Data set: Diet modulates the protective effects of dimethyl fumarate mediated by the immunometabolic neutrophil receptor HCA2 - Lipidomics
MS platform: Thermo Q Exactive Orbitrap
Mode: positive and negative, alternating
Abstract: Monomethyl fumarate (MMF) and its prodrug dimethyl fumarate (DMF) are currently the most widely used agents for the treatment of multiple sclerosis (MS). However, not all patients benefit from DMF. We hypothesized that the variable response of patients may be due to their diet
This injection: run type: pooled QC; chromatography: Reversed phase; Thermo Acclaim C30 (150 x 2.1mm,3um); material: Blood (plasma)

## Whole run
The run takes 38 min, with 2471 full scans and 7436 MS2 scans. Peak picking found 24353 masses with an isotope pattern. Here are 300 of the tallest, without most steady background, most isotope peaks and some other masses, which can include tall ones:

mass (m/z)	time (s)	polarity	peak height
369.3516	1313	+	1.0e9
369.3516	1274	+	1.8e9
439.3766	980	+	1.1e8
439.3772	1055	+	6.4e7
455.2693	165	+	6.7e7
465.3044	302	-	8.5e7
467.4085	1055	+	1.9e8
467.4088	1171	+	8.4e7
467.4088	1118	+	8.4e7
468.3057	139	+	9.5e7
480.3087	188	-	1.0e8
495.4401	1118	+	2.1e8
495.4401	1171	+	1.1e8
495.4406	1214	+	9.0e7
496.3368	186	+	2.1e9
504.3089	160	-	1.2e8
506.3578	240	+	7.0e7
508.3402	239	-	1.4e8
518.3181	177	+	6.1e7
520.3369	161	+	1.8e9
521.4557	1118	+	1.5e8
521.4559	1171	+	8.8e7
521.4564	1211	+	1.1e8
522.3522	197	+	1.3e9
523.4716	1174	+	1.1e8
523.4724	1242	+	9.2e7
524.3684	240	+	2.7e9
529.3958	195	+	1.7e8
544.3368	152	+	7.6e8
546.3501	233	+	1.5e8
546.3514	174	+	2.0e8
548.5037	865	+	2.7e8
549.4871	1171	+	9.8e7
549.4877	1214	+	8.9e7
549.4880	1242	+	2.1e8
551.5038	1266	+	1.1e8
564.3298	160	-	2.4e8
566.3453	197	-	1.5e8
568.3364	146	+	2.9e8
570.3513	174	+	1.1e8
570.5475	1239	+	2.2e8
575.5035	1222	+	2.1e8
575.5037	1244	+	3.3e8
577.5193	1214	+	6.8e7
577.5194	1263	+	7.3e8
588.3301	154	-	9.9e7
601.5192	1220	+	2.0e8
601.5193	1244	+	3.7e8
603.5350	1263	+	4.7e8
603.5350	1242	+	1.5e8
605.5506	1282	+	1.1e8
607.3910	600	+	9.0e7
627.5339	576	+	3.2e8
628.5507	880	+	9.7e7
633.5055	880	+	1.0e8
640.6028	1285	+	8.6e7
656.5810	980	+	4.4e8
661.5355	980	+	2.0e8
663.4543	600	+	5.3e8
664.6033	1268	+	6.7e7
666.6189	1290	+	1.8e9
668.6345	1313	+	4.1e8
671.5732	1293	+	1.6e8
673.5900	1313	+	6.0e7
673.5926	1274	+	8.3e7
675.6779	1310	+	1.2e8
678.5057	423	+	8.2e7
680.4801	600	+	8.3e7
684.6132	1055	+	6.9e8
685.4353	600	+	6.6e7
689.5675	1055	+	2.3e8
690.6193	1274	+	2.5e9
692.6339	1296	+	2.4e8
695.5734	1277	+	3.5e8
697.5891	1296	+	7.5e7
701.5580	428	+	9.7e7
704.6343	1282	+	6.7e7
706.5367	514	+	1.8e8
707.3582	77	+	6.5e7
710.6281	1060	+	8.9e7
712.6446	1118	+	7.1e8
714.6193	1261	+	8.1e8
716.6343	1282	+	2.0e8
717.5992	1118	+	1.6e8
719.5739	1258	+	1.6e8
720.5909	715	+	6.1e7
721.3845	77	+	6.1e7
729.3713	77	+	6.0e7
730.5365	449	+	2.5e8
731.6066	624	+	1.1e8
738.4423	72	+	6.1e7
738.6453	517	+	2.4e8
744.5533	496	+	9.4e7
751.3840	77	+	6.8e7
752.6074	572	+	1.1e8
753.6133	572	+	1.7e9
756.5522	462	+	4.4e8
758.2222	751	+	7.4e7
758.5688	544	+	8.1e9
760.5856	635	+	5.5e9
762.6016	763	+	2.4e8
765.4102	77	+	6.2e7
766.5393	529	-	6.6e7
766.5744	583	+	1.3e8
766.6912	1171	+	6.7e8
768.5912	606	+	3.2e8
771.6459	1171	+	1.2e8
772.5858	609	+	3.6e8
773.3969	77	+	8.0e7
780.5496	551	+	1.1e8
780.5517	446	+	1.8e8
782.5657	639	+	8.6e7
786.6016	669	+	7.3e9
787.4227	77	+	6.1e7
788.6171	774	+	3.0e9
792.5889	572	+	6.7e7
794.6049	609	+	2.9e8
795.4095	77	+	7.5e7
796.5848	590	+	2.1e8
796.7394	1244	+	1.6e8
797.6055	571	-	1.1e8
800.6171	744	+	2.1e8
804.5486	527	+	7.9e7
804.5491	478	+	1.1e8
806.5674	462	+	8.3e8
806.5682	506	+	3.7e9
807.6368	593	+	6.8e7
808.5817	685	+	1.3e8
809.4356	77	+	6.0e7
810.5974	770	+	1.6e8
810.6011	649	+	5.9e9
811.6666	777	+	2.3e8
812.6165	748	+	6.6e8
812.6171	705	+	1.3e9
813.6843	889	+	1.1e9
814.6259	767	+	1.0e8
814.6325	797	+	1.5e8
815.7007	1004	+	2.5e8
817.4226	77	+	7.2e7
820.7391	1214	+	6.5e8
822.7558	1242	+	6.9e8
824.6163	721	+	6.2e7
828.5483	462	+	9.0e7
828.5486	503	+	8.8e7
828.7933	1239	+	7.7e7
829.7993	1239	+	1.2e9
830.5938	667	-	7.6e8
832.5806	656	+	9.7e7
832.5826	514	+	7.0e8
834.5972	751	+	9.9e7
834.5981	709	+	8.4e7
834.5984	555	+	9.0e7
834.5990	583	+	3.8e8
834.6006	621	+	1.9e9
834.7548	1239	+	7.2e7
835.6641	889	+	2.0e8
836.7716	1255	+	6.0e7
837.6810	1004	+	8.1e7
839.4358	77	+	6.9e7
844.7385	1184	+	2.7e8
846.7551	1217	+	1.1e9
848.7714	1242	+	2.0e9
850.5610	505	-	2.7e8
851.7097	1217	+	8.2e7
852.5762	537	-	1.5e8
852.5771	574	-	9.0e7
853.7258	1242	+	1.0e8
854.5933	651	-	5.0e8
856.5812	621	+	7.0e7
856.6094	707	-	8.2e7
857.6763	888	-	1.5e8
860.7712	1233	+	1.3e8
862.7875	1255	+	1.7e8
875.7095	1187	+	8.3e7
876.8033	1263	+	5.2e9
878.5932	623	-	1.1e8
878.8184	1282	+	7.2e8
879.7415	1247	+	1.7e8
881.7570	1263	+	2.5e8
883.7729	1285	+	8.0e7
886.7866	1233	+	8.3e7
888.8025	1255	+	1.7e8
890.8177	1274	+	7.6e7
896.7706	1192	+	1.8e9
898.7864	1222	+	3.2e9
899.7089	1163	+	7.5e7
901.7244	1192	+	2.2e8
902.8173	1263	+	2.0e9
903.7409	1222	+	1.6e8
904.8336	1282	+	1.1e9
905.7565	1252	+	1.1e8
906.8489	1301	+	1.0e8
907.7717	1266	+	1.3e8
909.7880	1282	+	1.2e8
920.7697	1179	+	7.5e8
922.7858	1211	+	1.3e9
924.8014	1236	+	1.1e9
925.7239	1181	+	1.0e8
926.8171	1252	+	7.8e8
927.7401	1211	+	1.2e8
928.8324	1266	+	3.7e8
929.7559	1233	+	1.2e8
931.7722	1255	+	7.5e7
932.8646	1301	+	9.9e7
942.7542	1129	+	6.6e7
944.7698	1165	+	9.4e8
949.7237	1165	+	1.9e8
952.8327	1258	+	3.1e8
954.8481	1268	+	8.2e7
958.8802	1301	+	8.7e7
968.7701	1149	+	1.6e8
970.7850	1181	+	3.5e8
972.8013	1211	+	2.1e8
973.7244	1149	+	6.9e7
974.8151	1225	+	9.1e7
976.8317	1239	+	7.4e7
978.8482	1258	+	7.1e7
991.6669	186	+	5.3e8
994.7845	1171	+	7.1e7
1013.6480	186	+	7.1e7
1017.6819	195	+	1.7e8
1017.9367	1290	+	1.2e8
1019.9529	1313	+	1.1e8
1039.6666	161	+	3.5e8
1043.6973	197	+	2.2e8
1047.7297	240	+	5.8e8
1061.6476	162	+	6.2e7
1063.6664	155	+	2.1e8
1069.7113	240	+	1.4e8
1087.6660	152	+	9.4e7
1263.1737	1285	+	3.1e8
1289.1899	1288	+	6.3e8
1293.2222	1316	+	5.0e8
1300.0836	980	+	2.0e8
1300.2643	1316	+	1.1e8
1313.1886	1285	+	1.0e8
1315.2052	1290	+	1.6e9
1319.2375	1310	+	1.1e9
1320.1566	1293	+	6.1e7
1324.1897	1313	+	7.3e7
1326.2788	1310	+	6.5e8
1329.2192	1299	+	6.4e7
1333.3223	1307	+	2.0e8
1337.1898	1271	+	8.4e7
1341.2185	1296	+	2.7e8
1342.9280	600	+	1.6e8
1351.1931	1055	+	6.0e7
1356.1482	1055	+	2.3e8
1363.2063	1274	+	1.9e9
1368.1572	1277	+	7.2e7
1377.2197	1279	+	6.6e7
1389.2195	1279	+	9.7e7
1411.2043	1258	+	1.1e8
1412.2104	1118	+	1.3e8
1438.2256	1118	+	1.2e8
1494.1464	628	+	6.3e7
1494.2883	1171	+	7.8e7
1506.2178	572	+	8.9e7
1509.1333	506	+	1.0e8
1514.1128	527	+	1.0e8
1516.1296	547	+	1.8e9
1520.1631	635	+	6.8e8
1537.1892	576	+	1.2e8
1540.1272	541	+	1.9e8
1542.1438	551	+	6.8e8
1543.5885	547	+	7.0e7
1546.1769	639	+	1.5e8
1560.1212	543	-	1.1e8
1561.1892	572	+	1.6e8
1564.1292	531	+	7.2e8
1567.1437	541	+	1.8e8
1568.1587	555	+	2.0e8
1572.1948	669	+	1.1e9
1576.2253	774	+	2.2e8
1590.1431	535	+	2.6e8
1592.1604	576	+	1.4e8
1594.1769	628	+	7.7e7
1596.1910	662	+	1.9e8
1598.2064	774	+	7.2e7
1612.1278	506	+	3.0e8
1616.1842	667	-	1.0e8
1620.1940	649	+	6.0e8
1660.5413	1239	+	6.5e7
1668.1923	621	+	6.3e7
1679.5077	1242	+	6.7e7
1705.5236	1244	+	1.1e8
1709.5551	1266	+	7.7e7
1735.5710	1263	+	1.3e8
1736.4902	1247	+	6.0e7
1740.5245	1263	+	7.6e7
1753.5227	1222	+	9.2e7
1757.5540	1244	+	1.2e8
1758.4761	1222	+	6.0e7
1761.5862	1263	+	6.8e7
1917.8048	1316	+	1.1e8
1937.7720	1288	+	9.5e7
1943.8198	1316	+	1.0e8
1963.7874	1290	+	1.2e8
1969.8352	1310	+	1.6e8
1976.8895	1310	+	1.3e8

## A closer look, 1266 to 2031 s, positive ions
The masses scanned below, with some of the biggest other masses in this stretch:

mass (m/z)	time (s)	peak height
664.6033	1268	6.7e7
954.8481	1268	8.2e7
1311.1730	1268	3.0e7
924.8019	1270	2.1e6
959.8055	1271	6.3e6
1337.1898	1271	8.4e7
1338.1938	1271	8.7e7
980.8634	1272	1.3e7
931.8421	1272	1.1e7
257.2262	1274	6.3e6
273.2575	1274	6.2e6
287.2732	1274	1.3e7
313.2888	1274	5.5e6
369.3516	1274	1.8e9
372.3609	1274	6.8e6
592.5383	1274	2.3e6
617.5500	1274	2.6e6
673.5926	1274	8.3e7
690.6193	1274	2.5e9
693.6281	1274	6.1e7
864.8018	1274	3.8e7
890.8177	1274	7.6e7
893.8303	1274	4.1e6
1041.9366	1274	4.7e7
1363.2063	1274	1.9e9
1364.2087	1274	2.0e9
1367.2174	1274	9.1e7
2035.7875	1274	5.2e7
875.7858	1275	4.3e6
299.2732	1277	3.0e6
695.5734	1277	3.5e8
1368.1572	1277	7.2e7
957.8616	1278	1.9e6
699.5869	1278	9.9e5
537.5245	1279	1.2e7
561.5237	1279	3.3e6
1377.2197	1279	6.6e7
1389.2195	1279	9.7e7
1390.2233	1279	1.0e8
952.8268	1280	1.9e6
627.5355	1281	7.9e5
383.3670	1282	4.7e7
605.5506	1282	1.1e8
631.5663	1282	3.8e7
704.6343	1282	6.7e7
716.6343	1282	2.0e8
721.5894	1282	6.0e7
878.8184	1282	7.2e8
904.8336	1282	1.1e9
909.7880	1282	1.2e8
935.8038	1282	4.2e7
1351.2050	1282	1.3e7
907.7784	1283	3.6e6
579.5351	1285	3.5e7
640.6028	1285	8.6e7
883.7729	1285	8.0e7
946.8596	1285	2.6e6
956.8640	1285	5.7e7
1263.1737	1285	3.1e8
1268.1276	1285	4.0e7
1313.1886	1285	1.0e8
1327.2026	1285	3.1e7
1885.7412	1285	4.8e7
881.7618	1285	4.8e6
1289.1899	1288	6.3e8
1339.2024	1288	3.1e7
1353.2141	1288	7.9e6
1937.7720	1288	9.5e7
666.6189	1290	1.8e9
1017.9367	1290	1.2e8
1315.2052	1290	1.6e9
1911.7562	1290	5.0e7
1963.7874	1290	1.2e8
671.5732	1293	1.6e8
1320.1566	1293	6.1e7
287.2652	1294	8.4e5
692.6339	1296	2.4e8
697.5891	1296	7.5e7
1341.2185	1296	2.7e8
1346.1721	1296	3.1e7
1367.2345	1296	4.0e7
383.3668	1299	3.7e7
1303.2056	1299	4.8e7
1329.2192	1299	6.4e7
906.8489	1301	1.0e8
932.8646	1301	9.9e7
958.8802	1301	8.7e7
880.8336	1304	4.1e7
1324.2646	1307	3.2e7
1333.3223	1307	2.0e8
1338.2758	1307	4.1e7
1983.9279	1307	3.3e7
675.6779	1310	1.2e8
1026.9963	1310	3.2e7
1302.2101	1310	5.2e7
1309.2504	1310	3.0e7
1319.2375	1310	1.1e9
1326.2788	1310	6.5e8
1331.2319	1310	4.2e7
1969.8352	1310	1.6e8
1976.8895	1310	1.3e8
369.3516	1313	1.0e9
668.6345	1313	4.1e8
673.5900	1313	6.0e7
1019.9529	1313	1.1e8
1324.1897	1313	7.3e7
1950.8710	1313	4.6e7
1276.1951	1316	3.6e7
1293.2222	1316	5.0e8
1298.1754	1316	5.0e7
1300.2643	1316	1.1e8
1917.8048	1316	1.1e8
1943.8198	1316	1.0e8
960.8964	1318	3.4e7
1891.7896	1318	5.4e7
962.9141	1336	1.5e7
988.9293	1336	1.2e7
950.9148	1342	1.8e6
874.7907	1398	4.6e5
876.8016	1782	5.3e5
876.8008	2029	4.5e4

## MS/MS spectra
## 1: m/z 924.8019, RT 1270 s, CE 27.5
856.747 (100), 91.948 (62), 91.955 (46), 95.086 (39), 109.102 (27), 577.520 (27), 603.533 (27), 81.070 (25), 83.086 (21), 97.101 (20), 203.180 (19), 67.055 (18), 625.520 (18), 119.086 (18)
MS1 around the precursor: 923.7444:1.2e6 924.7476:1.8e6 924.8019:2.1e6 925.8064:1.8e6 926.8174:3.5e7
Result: Composition C57H107NNaO6+; not identified further. Another ion of the same compound would help confirm this.
Peak formulas, by exact mass: 67.055 C5H7+; 81.070 C6H9+; 83.086 C6H11+; 95.086 C7H11+; 97.101 C7H13+; 109.102 C8H13+; 119.086 C9H11+; 203.180 C15H23+; 603.533 C37H72NaO4+; 625.520 C39H70NaO4+

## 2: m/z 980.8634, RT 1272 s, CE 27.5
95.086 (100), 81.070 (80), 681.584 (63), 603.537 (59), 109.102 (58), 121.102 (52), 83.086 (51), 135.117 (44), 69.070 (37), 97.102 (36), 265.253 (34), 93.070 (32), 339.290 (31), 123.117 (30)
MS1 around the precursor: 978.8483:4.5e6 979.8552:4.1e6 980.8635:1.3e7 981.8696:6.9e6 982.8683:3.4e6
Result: Lipid: TG 60:6 (C63H110O6, [M+NH4]+).
Peak formulas, by exact mass: 69.070 C5H9+; 81.070 C6H9+; 83.086 C6H11+; 93.070 C7H9+; 95.086 C7H11+; 97.102 C7H13+; 109.102 C8H13+; 121.102 C9H13+; 123.117 C9H15+; 135.117 C10H15+; 265.253 C18H33O+; 339.290 C21H39O3+; 603.537 C39H71O4+; 681.584 C45H77O4+

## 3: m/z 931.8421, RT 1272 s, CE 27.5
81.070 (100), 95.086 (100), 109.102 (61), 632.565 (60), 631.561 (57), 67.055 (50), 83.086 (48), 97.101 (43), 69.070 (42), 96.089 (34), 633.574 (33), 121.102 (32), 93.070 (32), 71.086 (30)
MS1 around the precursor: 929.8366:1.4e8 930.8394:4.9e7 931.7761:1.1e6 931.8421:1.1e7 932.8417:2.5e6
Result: Composition C58H111N2O6+; not identified further. Another ion of the same compound would help confirm this.
Peak formulas, by exact mass: 67.055 C5H7+; 69.070 C5H9+; 71.086 C5H11+; 81.070 C6H9+; 83.086 C6H11+; 93.070 C7H9+; 95.086 C7H11+; 97.101 C7H13+; 109.102 C8H13+; 121.102 C9H13+; 631.561 C36H75N2O6+; 632.565 C40H74NO4+; 633.574 C40H75NO4+•

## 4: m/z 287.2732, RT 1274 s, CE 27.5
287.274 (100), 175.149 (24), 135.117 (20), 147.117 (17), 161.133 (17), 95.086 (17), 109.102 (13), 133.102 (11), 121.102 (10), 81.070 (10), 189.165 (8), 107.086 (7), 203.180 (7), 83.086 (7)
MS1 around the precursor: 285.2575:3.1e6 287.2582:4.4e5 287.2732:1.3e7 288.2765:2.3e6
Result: Composition C21H35+; not identified further.
Peak formulas, by exact mass: 81.070 C6H9+; 83.086 C6H11+; 95.086 C7H11+; 107.086 C8H11+; 109.102 C8H13+; 121.102 C9H13+; 133.102 C10H13+; 135.117 C10H15+; 147.117 C11H15+; 161.133 C12H17+; 175.149 C13H19+; 189.165 C14H21+ (C7H14 lost); 203.180 C15H23+ (C6H12 lost); 287.274 C21H35+ (precursor)

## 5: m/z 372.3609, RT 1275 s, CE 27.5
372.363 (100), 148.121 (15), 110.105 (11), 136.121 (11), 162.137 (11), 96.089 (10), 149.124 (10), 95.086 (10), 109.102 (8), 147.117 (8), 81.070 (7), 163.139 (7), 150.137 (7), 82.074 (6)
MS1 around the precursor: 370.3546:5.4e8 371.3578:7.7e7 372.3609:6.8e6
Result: Fragments with one fitting formula: 147.117 C11H15+, 109.102 C8H13+, 95.086 C7H11+, 81.070 C6H9+. Formula: undetermined. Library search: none.

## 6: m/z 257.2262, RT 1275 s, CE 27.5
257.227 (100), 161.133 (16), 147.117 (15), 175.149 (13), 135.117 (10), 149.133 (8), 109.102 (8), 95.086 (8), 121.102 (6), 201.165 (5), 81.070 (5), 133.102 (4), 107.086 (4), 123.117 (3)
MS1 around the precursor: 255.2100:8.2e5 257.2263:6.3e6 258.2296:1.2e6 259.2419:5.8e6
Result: Composition C19H29+; not identified further. Likely class: Steroids and steroid derivatives.
Peak formulas, by exact mass: 81.070 C6H9+; 95.086 C7H11+; 107.086 C8H11+; 109.102 C8H13+; 121.102 C9H13+; 123.117 C9H15+; 133.102 C10H13+; 135.117 C10H15+; 147.117 C11H15+; 149.133 C11H17+; 161.133 C12H17+ (C7H12 lost); 175.149 C13H19+ (C6H10 lost); 201.165 C15H21+ (C4H8 lost); 257.227 C19H29+ (precursor)
Candidates, with the chance of each: Androstane-3,17-diol, CC12CCC3C(CCC4CC(O)CCC43C)C1CCC2O as [M+H-2H2O]+: 17%; CC12CCCC1C1CC=C3CC(O)CCC3(C)C1CC2 as [M+H-H2O]+: 9%; CC12CCCC=C1CCC1C2CCC2(C)C(O)CCC12 as [M+H-H2O]+: 9%; something else: 65%

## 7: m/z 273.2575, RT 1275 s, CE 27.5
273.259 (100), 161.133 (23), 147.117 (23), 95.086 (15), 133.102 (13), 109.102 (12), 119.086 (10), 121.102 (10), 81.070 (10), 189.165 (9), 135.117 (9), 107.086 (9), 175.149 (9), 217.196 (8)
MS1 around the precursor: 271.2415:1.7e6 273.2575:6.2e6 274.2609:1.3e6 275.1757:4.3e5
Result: Composition C20H33+; not identified further.
Peak formulas, by exact mass: 81.070 C6H9+; 95.086 C7H11+; 107.086 C8H11+; 109.102 C8H13+; 119.086 C9H11+; 121.102 C9H13+; 133.102 C10H13+; 135.117 C10H15+; 147.117 C11H15+; 161.133 C12H17+; 175.149 C13H19+ (C7H14 lost); 189.165 C14H21+ (C6H12 lost); 217.196 C16H25+ (C4H8 lost); 273.259 C20H33+ (precursor)

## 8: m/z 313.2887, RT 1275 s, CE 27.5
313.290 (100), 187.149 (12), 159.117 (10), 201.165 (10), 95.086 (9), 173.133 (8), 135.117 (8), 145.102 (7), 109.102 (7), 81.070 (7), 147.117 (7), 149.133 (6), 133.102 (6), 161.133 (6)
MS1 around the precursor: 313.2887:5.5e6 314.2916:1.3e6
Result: Composition C23H37+; not identified further.
Peak formulas, by exact mass: 81.070 C6H9+; 95.086 C7H11+; 109.102 C8H13+; 133.102 C10H13+; 135.117 C10H15+; 145.102 C11H13+; 147.117 C11H15+; 149.133 C11H17+; 159.117 C12H15+; 161.133 C12H17+; 173.133 C13H17+; 187.149 C14H19+; 201.165 C15H21+; 313.290 C23H37+ (precursor)

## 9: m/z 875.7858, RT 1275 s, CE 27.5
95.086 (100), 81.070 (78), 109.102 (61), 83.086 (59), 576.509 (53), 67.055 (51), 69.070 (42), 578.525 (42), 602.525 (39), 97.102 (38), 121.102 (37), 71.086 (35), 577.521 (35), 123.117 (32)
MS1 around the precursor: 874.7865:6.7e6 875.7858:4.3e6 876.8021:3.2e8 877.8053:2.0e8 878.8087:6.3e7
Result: Ion formula probably C55H104NO6+.

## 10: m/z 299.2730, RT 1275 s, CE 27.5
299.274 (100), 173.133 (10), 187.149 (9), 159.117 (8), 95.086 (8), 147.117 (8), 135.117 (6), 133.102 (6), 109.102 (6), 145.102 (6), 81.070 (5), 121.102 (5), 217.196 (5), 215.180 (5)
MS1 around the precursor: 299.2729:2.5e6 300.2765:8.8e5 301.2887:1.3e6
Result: Composition C22H35+; not identified further.
Peak formulas, by exact mass: 81.070 C6H9+; 95.086 C7H11+; 109.102 C8H13+; 121.102 C9H13+; 133.102 C10H13+; 135.117 C10H15+; 145.102 C11H13+; 147.117 C11H15+; 159.117 C12H15+; 173.133 C13H17+; 187.149 C14H19+; 215.180 C16H23+ (C6H12 lost); 217.196 C16H25+ (C6H10 lost); 299.274 C22H35+ (precursor)

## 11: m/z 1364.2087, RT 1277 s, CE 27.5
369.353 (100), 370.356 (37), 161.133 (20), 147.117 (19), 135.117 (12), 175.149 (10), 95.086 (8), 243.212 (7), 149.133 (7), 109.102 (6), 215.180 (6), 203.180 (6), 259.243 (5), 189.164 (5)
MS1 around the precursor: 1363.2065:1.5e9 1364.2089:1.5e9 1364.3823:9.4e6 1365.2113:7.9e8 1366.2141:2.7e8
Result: Fragments with one fitting formula: 161.133 C12H17+, 149.133 C11H17+, 147.117 C11H15+, 135.117 C10H15+, 109.102 C8H13+, 95.086 C7H11+. Formula: undetermined. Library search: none.

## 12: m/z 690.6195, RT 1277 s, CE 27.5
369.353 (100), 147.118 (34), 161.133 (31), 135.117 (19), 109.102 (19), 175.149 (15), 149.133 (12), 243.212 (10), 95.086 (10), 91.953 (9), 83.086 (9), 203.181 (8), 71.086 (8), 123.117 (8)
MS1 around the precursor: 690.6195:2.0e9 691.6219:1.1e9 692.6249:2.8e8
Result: Level 3: CE 20:4 | C47H76O2 | [M+NH4]+.
Peak formulas, by exact mass: 71.086 C5H11+; 83.086 C6H11+; 95.086 C7H11+; 109.102 C8H13+; 123.117 C9H15+; 135.117 C10H15+; 147.118 C11H15+; 149.133 C11H17+; 161.133 C12H17+; 175.149 C13H19+; 203.181 C15H23+; 243.212 C18H27+; 369.353 C27H45+

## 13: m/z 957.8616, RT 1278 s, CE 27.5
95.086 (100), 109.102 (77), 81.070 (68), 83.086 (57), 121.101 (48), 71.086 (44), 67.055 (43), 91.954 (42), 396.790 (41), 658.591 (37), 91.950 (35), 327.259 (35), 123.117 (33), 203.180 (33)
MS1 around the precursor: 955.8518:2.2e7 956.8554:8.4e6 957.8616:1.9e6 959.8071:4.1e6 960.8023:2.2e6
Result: Ion formula probably C60H113N2O6+. Another ion of the same compound would help confirm this.
Peak formulas, by exact mass: 67.055 C5H7+; 71.086 C5H11+; 81.070 C6H9+; 83.086 C6H11+; 95.086 C7H11+; 109.102 C8H13+; 121.101 C9H13+; 123.117 C9H15+; 203.180 C15H23+

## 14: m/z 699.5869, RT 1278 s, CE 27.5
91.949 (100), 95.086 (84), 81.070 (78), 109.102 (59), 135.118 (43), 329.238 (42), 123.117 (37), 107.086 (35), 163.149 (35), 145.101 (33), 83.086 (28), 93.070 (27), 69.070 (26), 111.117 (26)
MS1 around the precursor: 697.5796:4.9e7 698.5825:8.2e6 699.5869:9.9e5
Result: Ion formula probably C45H79O5+.
Peak formulas, by exact mass: 69.070 C5H9+; 81.070 C6H9+; 83.086 C6H11+; 93.070 C7H9+; 95.086 C7H11+; 107.086 C8H11+; 109.102 C8H13+; 111.117 C8H15+; 123.117 C9H15+; 135.118 C10H15+; 145.101 C11H13+; 163.149 C12H19+

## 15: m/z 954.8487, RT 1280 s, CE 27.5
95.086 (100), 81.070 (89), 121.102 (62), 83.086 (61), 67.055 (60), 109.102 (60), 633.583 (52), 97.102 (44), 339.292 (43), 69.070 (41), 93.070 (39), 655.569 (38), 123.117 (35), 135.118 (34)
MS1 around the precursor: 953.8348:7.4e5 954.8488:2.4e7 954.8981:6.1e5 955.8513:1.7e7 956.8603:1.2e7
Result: triacylglycerol; TG 58:5; C61H108O6; [M+NH4]+.
Peak formulas, by exact mass: 67.055 C5H7+; 69.070 C5H9+; 81.070 C6H9+; 83.086 C6H11+; 93.070 C7H9+; 95.086 C7H11+; 97.102 C7H13+; 109.102 C8H13+; 121.102 C9H13+; 123.117 C9H15+; 135.118 C10H15+; 339.292 C21H39O3+; 633.583 C41H77O4+; 655.569 C43H75O4+

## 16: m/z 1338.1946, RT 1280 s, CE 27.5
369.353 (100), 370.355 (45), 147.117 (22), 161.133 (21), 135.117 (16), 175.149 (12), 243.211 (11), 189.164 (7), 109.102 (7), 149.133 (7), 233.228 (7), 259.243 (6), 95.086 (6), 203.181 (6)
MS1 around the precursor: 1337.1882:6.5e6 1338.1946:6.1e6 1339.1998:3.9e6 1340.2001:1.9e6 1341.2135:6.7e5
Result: Fragments with one fitting formula: 161.133 C12H17+, 149.133 C11H17+, 147.117 C11H15+, 135.117 C10H15+, 109.102 C8H13+, 95.086 C7H11+. Formula: undetermined. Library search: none.

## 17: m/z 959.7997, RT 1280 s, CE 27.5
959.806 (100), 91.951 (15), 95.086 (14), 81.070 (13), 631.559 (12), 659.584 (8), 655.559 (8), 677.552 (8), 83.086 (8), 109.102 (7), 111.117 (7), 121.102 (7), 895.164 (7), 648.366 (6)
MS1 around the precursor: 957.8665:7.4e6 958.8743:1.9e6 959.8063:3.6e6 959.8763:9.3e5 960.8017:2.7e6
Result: Elutes with scan 15, and together they fit one molecule, C61H108O6, as [M+NH4]+ there and [M+Na]+ here. So this ion is probably C61H108NaO6+.
Peak formulas, by exact mass: 81.070 C6H9+; 83.086 C6H11+; 95.086 C7H11+; 109.102 C8H13+; 111.117 C8H15+; 121.102 C9H13+; 959.806 C61H108NaO6+ (precursor)

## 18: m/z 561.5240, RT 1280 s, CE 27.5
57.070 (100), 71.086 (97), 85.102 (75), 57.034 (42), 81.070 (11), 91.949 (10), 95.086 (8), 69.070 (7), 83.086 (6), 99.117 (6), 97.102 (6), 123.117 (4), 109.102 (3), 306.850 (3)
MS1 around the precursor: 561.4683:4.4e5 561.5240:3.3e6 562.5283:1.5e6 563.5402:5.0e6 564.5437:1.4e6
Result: Ion formula probably C37H69O3+.
Peak formulas, by exact mass: 57.034 C3H5O+; 57.070 C4H9+; 69.070 C5H9+; 71.086 C5H11+; 81.070 C6H9+; 83.086 C6H11+; 85.102 C6H13+; 95.086 C7H11+; 97.102 C7H13+; 99.117 C7H15+
Candidates for C37H68O3 [M+H]+, with the chance of each: CC(C)CCCCCCCCCCCOCC(CO)OCCCCCCCCC1CCC2C(C1)C1C3CCC3C21: 6%; CCCCCCCCCCCCCCOCC(CO)OCCCCCCCCC1CCC2C3C=CCCC3C2C1: 6%; CCCCCCCCCCCCCCOCC(CO)OCCCCCCCCC1CCC2C(C1)C1C3CCC3C21: 5%; CC(C)CCCCCCCCCCCOCC(CO)OCCCCCCCCC1CCC2C3C=CCCC3C2C1: 4%; something else: 79%

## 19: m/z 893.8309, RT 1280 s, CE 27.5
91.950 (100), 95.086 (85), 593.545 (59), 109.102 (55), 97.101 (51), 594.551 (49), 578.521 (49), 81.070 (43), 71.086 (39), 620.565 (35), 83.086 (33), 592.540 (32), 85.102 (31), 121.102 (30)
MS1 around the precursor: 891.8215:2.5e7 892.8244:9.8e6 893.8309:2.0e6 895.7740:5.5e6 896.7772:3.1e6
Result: Composition C55H109N2O6+; not identified further. Another ion of the same compound would help confirm this.
Peak formulas, by exact mass: 71.086 C5H11+; 81.070 C6H9+; 83.086 C6H11+; 85.102 C6H13+; 95.086 C7H11+; 97.101 C7H13+; 109.102 C8H13+; 121.102 C9H13+; 594.551 C37H72NO4+; 620.565 C39H74NO4+

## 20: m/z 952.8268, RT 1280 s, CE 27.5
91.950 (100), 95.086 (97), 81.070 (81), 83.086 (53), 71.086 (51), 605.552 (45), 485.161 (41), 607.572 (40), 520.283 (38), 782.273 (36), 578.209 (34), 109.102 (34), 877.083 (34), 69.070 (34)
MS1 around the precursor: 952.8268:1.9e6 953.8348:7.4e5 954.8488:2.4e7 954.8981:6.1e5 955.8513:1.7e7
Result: Ion formula probably C61H110NO6+. A better scan would help confirm this.
Peak formulas, by exact mass: 69.070 C5H9+; 71.086 C5H11+; 81.070 C6H9+; 83.086 C6H11+; 95.086 C7H11+; 109.102 C8H13+; 605.552 C39H73O4+

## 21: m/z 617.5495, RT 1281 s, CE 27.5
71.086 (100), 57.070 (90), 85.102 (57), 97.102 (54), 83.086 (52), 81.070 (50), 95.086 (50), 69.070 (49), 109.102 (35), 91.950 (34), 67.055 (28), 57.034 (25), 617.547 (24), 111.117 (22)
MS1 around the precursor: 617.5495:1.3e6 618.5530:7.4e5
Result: Ion formula probably C40H73O4+.
Peak formulas, by exact mass: 57.034 C3H5O+; 57.070 C4H9+; 67.055 C5H7+; 69.070 C5H9+; 71.086 C5H11+; 81.070 C6H9+; 83.086 C6H11+; 85.102 C6H13+; 95.086 C7H11+; 97.102 C7H13+; 109.102 C8H13+; 111.117 C8H15+; 617.547 C40H73O4+ (precursor)

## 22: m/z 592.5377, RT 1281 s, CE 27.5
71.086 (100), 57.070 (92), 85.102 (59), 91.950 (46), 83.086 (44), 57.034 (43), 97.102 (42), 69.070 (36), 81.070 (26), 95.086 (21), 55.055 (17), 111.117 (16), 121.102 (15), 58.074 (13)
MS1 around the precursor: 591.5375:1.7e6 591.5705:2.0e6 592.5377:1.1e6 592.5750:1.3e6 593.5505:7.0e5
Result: Ion formula probably C38H71O4+. The spectrum may be mixed.

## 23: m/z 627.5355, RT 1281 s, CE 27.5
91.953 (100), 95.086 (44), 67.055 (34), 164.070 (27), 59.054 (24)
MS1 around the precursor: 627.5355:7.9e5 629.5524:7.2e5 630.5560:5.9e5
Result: Ion formula probably C41H71O4+. Much of the strong signal is not assigned to this ion.

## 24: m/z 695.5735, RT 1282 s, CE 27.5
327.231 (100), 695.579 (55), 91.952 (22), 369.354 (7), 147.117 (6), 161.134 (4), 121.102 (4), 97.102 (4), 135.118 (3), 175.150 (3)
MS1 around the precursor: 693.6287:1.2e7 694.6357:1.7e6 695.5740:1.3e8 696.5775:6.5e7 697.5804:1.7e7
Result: Comes out with scan 12, and together they fit one molecule, C47H76O2, as [M+NH4]+ there and [M+Na]+ here. Likely the lipid CE 20:4 (C47H76O2, [M+Na]+).
Peak formulas, by exact mass: 147.117 C11H15+; 161.134 C12H17+; 327.231 C20H32NaO2+; 369.354 C27H45+; 695.579 C47H76NaO2+ (precursor)

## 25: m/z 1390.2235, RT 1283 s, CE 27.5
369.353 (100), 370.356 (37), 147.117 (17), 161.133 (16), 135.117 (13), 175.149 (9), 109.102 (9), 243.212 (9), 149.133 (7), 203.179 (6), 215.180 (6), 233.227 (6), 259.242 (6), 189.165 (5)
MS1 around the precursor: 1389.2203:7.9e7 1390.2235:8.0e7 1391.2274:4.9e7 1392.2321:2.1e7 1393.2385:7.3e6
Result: Fragments with one fitting formula: 161.133 C12H17+, 149.133 C11H17+, 147.117 C11H15+, 135.117 C10H15+, 109.102 C8H13+. Formula: undetermined. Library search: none.

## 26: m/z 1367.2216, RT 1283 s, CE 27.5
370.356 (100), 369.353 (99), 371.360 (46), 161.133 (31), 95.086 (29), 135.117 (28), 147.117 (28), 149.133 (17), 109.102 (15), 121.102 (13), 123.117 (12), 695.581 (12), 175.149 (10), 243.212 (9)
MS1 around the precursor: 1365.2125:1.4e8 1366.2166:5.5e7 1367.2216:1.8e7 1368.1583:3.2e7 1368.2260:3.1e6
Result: Fragments with one fitting formula: 161.133 C12H17+, 149.133 C11H17+, 147.117 C11H15+, 135.117 C10H15+, 123.117 C9H15+, 121.102 C9H13+, 109.102 C8H13+, 95.086 C7H11+. Formula: undetermined. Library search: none.

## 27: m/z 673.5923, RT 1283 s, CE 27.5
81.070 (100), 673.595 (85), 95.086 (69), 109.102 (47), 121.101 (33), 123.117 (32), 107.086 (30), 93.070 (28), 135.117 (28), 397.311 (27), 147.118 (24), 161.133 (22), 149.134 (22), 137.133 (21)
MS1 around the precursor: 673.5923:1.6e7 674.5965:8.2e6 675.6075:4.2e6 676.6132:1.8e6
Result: Elutes with scan 12, and the two masses fit one molecule, C47H76O2, as [M+NH4]+ there and [M+H]+ here. Likely the lipid CE 20:4 (C47H76O2, [M+H]+).
Peak formulas, by exact mass: 81.070 C6H9+; 93.070 C7H9+; 95.086 C7H11+; 107.086 C8H11+; 109.102 C8H13+; 121.101 C9H13+; 123.117 C9H15+; 135.117 C10H15+; 137.133 C10H17+; 147.118 C11H15+; 149.134 C11H17+; 161.133 C12H17+; 397.311 C27H41O2+; 673.595 C47H77O2+ (precursor)

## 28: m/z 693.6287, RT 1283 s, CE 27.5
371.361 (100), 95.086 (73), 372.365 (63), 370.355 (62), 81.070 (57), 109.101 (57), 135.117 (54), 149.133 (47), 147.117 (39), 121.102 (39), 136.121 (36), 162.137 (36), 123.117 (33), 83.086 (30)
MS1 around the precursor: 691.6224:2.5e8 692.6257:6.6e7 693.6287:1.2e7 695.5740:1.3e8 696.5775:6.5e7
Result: Fragments with one fitting formula: 149.133 C11H17+, 147.117 C11H15+, 135.117 C10H15+, 123.117 C9H15+, 121.102 C9H13+, 109.101 C8H13+, 95.086 C7H11+, 83.086 C6H11+, 81.070 C6H9+. Formula: undetermined. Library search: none.

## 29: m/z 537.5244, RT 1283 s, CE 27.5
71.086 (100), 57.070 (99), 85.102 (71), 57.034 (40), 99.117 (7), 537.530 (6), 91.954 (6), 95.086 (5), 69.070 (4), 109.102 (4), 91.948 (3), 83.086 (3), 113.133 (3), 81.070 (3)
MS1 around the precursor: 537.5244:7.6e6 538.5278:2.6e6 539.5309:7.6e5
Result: Ion formula probably C35H69O3+.
Peak formulas, by exact mass: 57.034 C3H5O+; 57.070 C4H9+; 69.070 C5H9+; 71.086 C5H11+; 85.102 C6H13+; 95.086 C7H11+; 99.117 C7H15+; 537.530 C35H69O3+ (precursor)

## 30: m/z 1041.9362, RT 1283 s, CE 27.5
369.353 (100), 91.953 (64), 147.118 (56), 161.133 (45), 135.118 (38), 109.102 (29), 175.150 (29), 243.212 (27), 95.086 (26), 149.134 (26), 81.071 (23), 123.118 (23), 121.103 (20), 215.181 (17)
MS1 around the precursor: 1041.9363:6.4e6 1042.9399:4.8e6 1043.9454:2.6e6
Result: Fragments with one fitting formula: 161.133 C12H17+, 149.134 C11H17+, 147.118 C11H15+, 135.118 C10H15+, 123.118 C9H15+, 121.103 C9H13+, 109.102 C8H13+, 95.086 C7H11+, 81.071 C6H9+. Formula: undetermined. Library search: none.

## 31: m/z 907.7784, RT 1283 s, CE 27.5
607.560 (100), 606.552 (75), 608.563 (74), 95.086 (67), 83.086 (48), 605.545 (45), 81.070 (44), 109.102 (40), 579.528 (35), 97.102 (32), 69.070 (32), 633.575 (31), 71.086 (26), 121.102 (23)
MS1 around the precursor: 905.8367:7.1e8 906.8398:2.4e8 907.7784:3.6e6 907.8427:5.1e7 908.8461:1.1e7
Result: Composition C57H104NaO6+; not identified further. A better scan would help confirm this. The spectrum may be mixed.

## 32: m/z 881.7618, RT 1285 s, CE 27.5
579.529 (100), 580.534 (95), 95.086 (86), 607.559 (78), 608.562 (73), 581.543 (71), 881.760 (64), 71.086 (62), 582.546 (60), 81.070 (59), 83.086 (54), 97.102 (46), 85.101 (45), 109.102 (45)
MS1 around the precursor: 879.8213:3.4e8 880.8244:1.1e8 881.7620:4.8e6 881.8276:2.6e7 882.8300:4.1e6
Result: Ion formula probably C55H102NaO6+. Another ion of the same compound would help confirm this. The spectrum may be mixed.
Peak formulas, by exact mass: 71.086 C5H11+; 81.070 C6H9+; 83.086 C6H11+; 85.101 C6H13+; 95.086 C7H11+; 97.102 C7H13+; 109.102 C8H13+; 881.760 C55H102NaO6+ (precursor)

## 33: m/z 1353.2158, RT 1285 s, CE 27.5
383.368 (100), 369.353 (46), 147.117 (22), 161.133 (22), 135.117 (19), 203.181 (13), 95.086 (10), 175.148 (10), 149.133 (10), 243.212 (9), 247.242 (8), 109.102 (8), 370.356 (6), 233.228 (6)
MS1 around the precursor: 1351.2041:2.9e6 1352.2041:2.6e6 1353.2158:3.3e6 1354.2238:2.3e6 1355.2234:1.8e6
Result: Fragments with one fitting formula: 161.133 C12H17+, 149.133 C11H17+, 147.117 C11H15+, 135.117 C10H15+, 109.102 C8H13+, 95.086 C7H11+. Formula: undetermined. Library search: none.

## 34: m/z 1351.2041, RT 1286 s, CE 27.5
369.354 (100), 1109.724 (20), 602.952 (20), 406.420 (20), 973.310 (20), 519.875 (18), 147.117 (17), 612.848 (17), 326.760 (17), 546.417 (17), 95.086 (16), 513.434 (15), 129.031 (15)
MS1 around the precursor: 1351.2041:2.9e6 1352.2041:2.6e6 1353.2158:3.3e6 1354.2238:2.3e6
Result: Fragments with one fitting formula: 147.117 C11H15+, 95.086 C7H11+. Formula: undetermined. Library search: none.

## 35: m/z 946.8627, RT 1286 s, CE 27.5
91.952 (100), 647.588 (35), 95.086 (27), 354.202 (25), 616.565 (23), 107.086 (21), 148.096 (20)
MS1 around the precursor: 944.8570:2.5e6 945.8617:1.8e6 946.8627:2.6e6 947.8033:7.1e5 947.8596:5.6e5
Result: Ion formula probably C60H114NO6+. What was isolated is the M+2 isotope of that ion.

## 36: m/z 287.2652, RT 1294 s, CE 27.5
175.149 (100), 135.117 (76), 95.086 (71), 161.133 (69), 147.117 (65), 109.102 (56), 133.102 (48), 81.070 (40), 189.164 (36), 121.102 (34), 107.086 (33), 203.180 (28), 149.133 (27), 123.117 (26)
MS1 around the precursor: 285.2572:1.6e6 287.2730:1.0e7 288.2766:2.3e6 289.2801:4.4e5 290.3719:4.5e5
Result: Fragments with one fitting formula: 81.070 C6H9+. Formula: undetermined. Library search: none. The spectrum may be mixed.

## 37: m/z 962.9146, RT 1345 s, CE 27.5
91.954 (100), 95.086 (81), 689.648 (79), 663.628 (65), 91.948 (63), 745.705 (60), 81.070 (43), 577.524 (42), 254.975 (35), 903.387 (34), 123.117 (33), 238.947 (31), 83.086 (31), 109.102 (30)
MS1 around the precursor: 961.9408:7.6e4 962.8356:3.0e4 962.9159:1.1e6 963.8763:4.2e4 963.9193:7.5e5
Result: Level 3: TG 58:1 | C61H116O6 | [M+NH4]+.
Peak formulas, by exact mass: 81.070 C6H9+; 83.086 C6H11+; 95.086 C7H11+; 109.102 C8H13+; 123.117 C9H15+; 577.524 C37H69O4+; 663.628 C43H83O4+; 689.648 C45H85O4+; 745.705 C49H93O4+

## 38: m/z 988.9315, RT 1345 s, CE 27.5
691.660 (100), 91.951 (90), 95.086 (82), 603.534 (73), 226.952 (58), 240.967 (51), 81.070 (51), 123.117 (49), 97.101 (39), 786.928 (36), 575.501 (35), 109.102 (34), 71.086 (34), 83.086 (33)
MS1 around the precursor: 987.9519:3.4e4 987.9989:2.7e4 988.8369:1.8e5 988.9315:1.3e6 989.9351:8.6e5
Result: triacylglycerol; TG 60:2; C63H118O6; [M+NH4]+.
Peak formulas, by exact mass: 71.086 C5H11+; 81.070 C6H9+; 83.086 C6H11+; 95.086 C7H11+; 97.101 C7H13+; 109.102 C8H13+; 123.117 C9H15+; 603.534 C39H71O4+; 691.660 C45H87O4+

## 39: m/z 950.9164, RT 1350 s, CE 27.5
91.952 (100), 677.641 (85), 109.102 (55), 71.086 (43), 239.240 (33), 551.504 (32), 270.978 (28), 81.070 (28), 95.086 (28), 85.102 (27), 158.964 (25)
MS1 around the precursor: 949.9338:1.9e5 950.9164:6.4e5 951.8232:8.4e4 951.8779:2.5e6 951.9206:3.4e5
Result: Level 3: TG 57:0 | C60H116O6 | [M+NH4]+.
Peak formulas, by exact mass: 71.086 C5H11+; 81.070 C6H9+; 85.102 C6H13+; 95.086 C7H11+; 109.102 C8H13+; 551.504 C35H67O4+

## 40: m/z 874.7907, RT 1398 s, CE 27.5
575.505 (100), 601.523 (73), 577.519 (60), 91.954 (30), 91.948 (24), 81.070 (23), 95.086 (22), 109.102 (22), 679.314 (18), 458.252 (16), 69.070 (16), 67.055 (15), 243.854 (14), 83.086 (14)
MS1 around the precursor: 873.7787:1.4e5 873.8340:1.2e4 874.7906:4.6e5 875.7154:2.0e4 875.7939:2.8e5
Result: [M+NH4]+ of TG 52:3, C55H100O6 (rule-based lipid annotation).
Peak formulas, by exact mass: 67.055 C5H7+; 69.070 C5H9+; 81.070 C6H9+; 83.086 C6H11+; 95.086 C7H11+; 109.102 C8H13+; 575.505 C37H67O4+; 577.519 C37H69O4+; 601.523 C39H69O4+

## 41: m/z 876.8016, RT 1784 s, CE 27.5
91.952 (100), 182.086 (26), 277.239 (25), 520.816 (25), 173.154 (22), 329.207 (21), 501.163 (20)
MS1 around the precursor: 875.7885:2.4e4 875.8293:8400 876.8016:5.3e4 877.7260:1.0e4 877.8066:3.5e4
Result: Ion formula probably C55H106NO6+. Much of the strong signal is not assigned to this ion.

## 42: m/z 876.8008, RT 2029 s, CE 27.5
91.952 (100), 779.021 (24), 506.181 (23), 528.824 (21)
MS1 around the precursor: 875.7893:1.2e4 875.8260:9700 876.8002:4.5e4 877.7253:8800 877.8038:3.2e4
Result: Ion formula probably C55H106NO6+. Much of the strong signal is not assigned to this ion.

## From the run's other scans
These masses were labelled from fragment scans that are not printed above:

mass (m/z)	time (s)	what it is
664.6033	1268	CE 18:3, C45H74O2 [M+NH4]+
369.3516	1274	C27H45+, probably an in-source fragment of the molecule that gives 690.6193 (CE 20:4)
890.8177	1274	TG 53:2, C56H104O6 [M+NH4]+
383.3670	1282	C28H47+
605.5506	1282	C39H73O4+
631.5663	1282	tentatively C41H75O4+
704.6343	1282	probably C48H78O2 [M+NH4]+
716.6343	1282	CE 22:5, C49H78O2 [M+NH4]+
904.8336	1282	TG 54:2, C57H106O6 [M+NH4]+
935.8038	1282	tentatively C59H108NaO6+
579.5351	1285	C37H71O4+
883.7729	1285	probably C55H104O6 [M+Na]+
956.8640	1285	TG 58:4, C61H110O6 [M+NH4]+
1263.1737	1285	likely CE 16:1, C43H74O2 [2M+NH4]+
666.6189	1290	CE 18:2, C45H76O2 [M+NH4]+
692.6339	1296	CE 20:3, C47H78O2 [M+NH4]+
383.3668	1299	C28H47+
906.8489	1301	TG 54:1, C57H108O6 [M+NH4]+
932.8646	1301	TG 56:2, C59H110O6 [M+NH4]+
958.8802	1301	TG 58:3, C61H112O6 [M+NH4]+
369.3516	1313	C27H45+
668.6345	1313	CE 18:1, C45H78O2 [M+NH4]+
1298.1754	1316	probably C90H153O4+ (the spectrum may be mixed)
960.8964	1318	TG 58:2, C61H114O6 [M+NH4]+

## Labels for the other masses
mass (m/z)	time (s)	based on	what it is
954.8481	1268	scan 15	TG 58:5, C61H108O6 [M+NH4]+
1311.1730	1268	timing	probably [2M+NH4]+ of the molecule that gives 664.6033 (CE 18:3)
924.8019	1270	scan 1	probably C57H107NNaO6+
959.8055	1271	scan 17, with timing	probably [M+Na]+ of the molecule that gives 954.8481 (TG 58:5)
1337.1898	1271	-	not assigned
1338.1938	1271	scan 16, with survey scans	probably an isotope peak of 1337.1898
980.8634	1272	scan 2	TG 60:6, C63H110O6 [M+NH4]+
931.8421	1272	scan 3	probably C58H111N2O6+
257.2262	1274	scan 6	C19H29+
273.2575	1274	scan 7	C20H33+
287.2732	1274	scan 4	C21H35+
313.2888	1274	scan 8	C23H37+
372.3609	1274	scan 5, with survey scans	probably an isotope peak of 369.3516
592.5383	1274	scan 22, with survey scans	probably an isotope peak of 591.5358
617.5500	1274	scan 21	tentatively C40H73O4+
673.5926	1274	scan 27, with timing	probably [M+H]+ of the molecule that gives 690.6193 (CE 20:4)
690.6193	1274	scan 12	CE 20:4, C47H76O2 [M+NH4]+
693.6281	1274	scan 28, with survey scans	probably an isotope peak of 690.6193
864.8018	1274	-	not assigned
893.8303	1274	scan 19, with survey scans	probably an isotope peak of 890.8177, and not the ion that its scan alone suggests
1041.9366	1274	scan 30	not assigned
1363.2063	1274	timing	probably [2M+NH4]+ of the molecule that gives 690.6193 (CE 20:4)
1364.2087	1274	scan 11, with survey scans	probably an isotope peak of 1363.2063
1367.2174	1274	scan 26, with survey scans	probably an isotope peak of 1363.2063
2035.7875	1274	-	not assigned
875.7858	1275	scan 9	perhaps an isotope peak of C55H104NO6+
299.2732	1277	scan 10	C22H35+
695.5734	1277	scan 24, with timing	probably [M+Na]+ of the molecule that gives 690.6193 (CE 20:4)
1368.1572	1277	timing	probably [2M+Na]+ of the molecule that gives 690.6193 (CE 20:4)
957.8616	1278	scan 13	tentatively C60H113N2O6+
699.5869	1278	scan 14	tentatively C45H79O5+
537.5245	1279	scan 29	tentatively C35H69O3+
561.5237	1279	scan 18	tentatively C37H69O3+
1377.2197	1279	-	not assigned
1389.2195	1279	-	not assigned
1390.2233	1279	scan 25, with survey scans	probably an isotope peak of 1389.2195
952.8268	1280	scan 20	tentatively C61H110NO6+
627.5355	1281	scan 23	tentatively C41H71O4+ (the spectrum may be mixed)
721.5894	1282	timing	probably [M+Na]+ of the molecule that gives 716.6343 (CE 22:5)
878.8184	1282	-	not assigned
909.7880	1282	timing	probably [M+Na]+ of the molecule that gives 904.8336 (TG 54:2)
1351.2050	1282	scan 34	not assigned
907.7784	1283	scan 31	probably C57H104NaO6+ (the spectrum may be mixed)
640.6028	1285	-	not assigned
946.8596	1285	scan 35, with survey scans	probably an isotope peak of 945.8620
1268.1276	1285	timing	probably [2M+Na]+ of the molecule that gives 1263.1737 (likely CE 16:1)
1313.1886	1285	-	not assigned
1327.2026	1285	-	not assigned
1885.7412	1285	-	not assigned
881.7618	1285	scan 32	tentatively C55H102NaO6+ (the spectrum may be mixed)
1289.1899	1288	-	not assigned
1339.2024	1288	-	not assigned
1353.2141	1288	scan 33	not assigned
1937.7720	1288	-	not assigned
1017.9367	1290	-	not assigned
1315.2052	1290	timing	probably [2M+NH4]+ of the molecule that gives 666.6189 (CE 18:2)
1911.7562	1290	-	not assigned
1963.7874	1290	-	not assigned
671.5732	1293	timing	probably [M+Na]+ of the molecule that gives 666.6189 (CE 18:2)
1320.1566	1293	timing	probably [2M+Na]+ of the molecule that gives 666.6189 (CE 18:2)
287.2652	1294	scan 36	not assigned
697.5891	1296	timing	probably [M+Na]+ of the molecule that gives 692.6339 (CE 20:3)
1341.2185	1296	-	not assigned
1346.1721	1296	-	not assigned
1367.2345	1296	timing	probably [2M+NH4]+ of the molecule that gives 692.6339 (CE 20:3)
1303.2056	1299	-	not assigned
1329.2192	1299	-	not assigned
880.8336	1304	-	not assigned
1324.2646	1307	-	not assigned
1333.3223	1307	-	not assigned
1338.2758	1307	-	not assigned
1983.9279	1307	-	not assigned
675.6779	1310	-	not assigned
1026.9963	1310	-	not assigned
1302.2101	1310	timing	probably [2M+H]+ of the molecule that gives 668.6345 (CE 18:1)
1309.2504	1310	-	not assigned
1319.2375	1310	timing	probably [2M+NH4]+ of the molecule that gives 668.6345 (CE 18:1)
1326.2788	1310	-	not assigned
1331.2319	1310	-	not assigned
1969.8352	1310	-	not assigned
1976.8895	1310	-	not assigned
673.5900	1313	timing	probably [M+Na]+ of the molecule that gives 668.6345 (CE 18:1)
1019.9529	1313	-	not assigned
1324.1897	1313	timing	probably [2M+Na]+ of the molecule that gives 668.6345 (CE 18:1)
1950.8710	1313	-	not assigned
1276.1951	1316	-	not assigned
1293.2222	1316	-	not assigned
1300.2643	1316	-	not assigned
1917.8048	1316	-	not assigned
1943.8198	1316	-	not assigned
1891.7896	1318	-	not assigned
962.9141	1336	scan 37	TG 58:1, C61H116O6 [M+NH4]+
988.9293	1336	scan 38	TG 60:2, C63H118O6 [M+NH4]+
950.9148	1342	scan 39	TG 57:0, C60H116O6 [M+NH4]+
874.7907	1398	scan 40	TG 52:3, C55H100O6 [M+NH4]+
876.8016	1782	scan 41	tentatively C55H106NO6+ (the spectrum may be mixed)
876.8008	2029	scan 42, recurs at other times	tentatively C55H106NO6+ (the spectrum may be mixed) (perhaps background, or a peak's tail)

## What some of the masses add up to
- At 1268 s, 2 masses probably come from one molecule, TG 58:5 (C61H108O6): 954.8481 [M+NH4]+ and 959.8055 [M+Na]+.
- At 1268 s, 2 masses probably come from one molecule, CE 18:3 (C45H74O2): 664.6033 [M+NH4]+ and 1311.1730 [2M+NH4]+.
- At 1274 s, 6 masses probably come from one molecule, CE 20:4 (C47H76O2): 690.6193 [M+NH4]+, 673.5926 [M+H]+, 695.5734 [M+Na]+, 1368.1572 [2M+Na]+, 1363.2063 [2M+NH4]+ and 369.3516 fragment.
- At 1282 s, 2 masses probably come from one molecule, TG 54:2 (C57H106O6): 904.8336 [M+NH4]+ and 909.7880 [M+Na]+.
- At 1282 s, 2 masses probably come from one molecule, CE 22:5 (C49H78O2): 716.6343 [M+NH4]+ and 721.5894 [M+Na]+.
- At 1285 s, 2 masses probably come from one molecule, likely CE 16:1 (C43H74O2): 1263.1737 [2M+NH4]+ and 1268.1276 [2M+Na]+.
- At 1290 s, 4 masses probably come from one molecule, CE 18:2 (C45H76O2): 666.6189 [M+NH4]+, 671.5732 [M+Na]+, 1320.1566 [2M+Na]+ and 1315.2052 [2M+NH4]+.
- At 1296 s, 3 masses probably come from one molecule, CE 20:3 (C47H78O2): 692.6339 [M+NH4]+, 697.5891 [M+Na]+ and 1367.2345 [2M+NH4]+.
- At 1313 s, 5 masses probably come from one molecule, CE 18:1 (C45H78O2): 668.6345 [M+NH4]+, 673.5900 [M+Na]+, 1302.2101 [2M+H]+, 1324.1897 [2M+Na]+ and 1319.2375 [2M+NH4]+.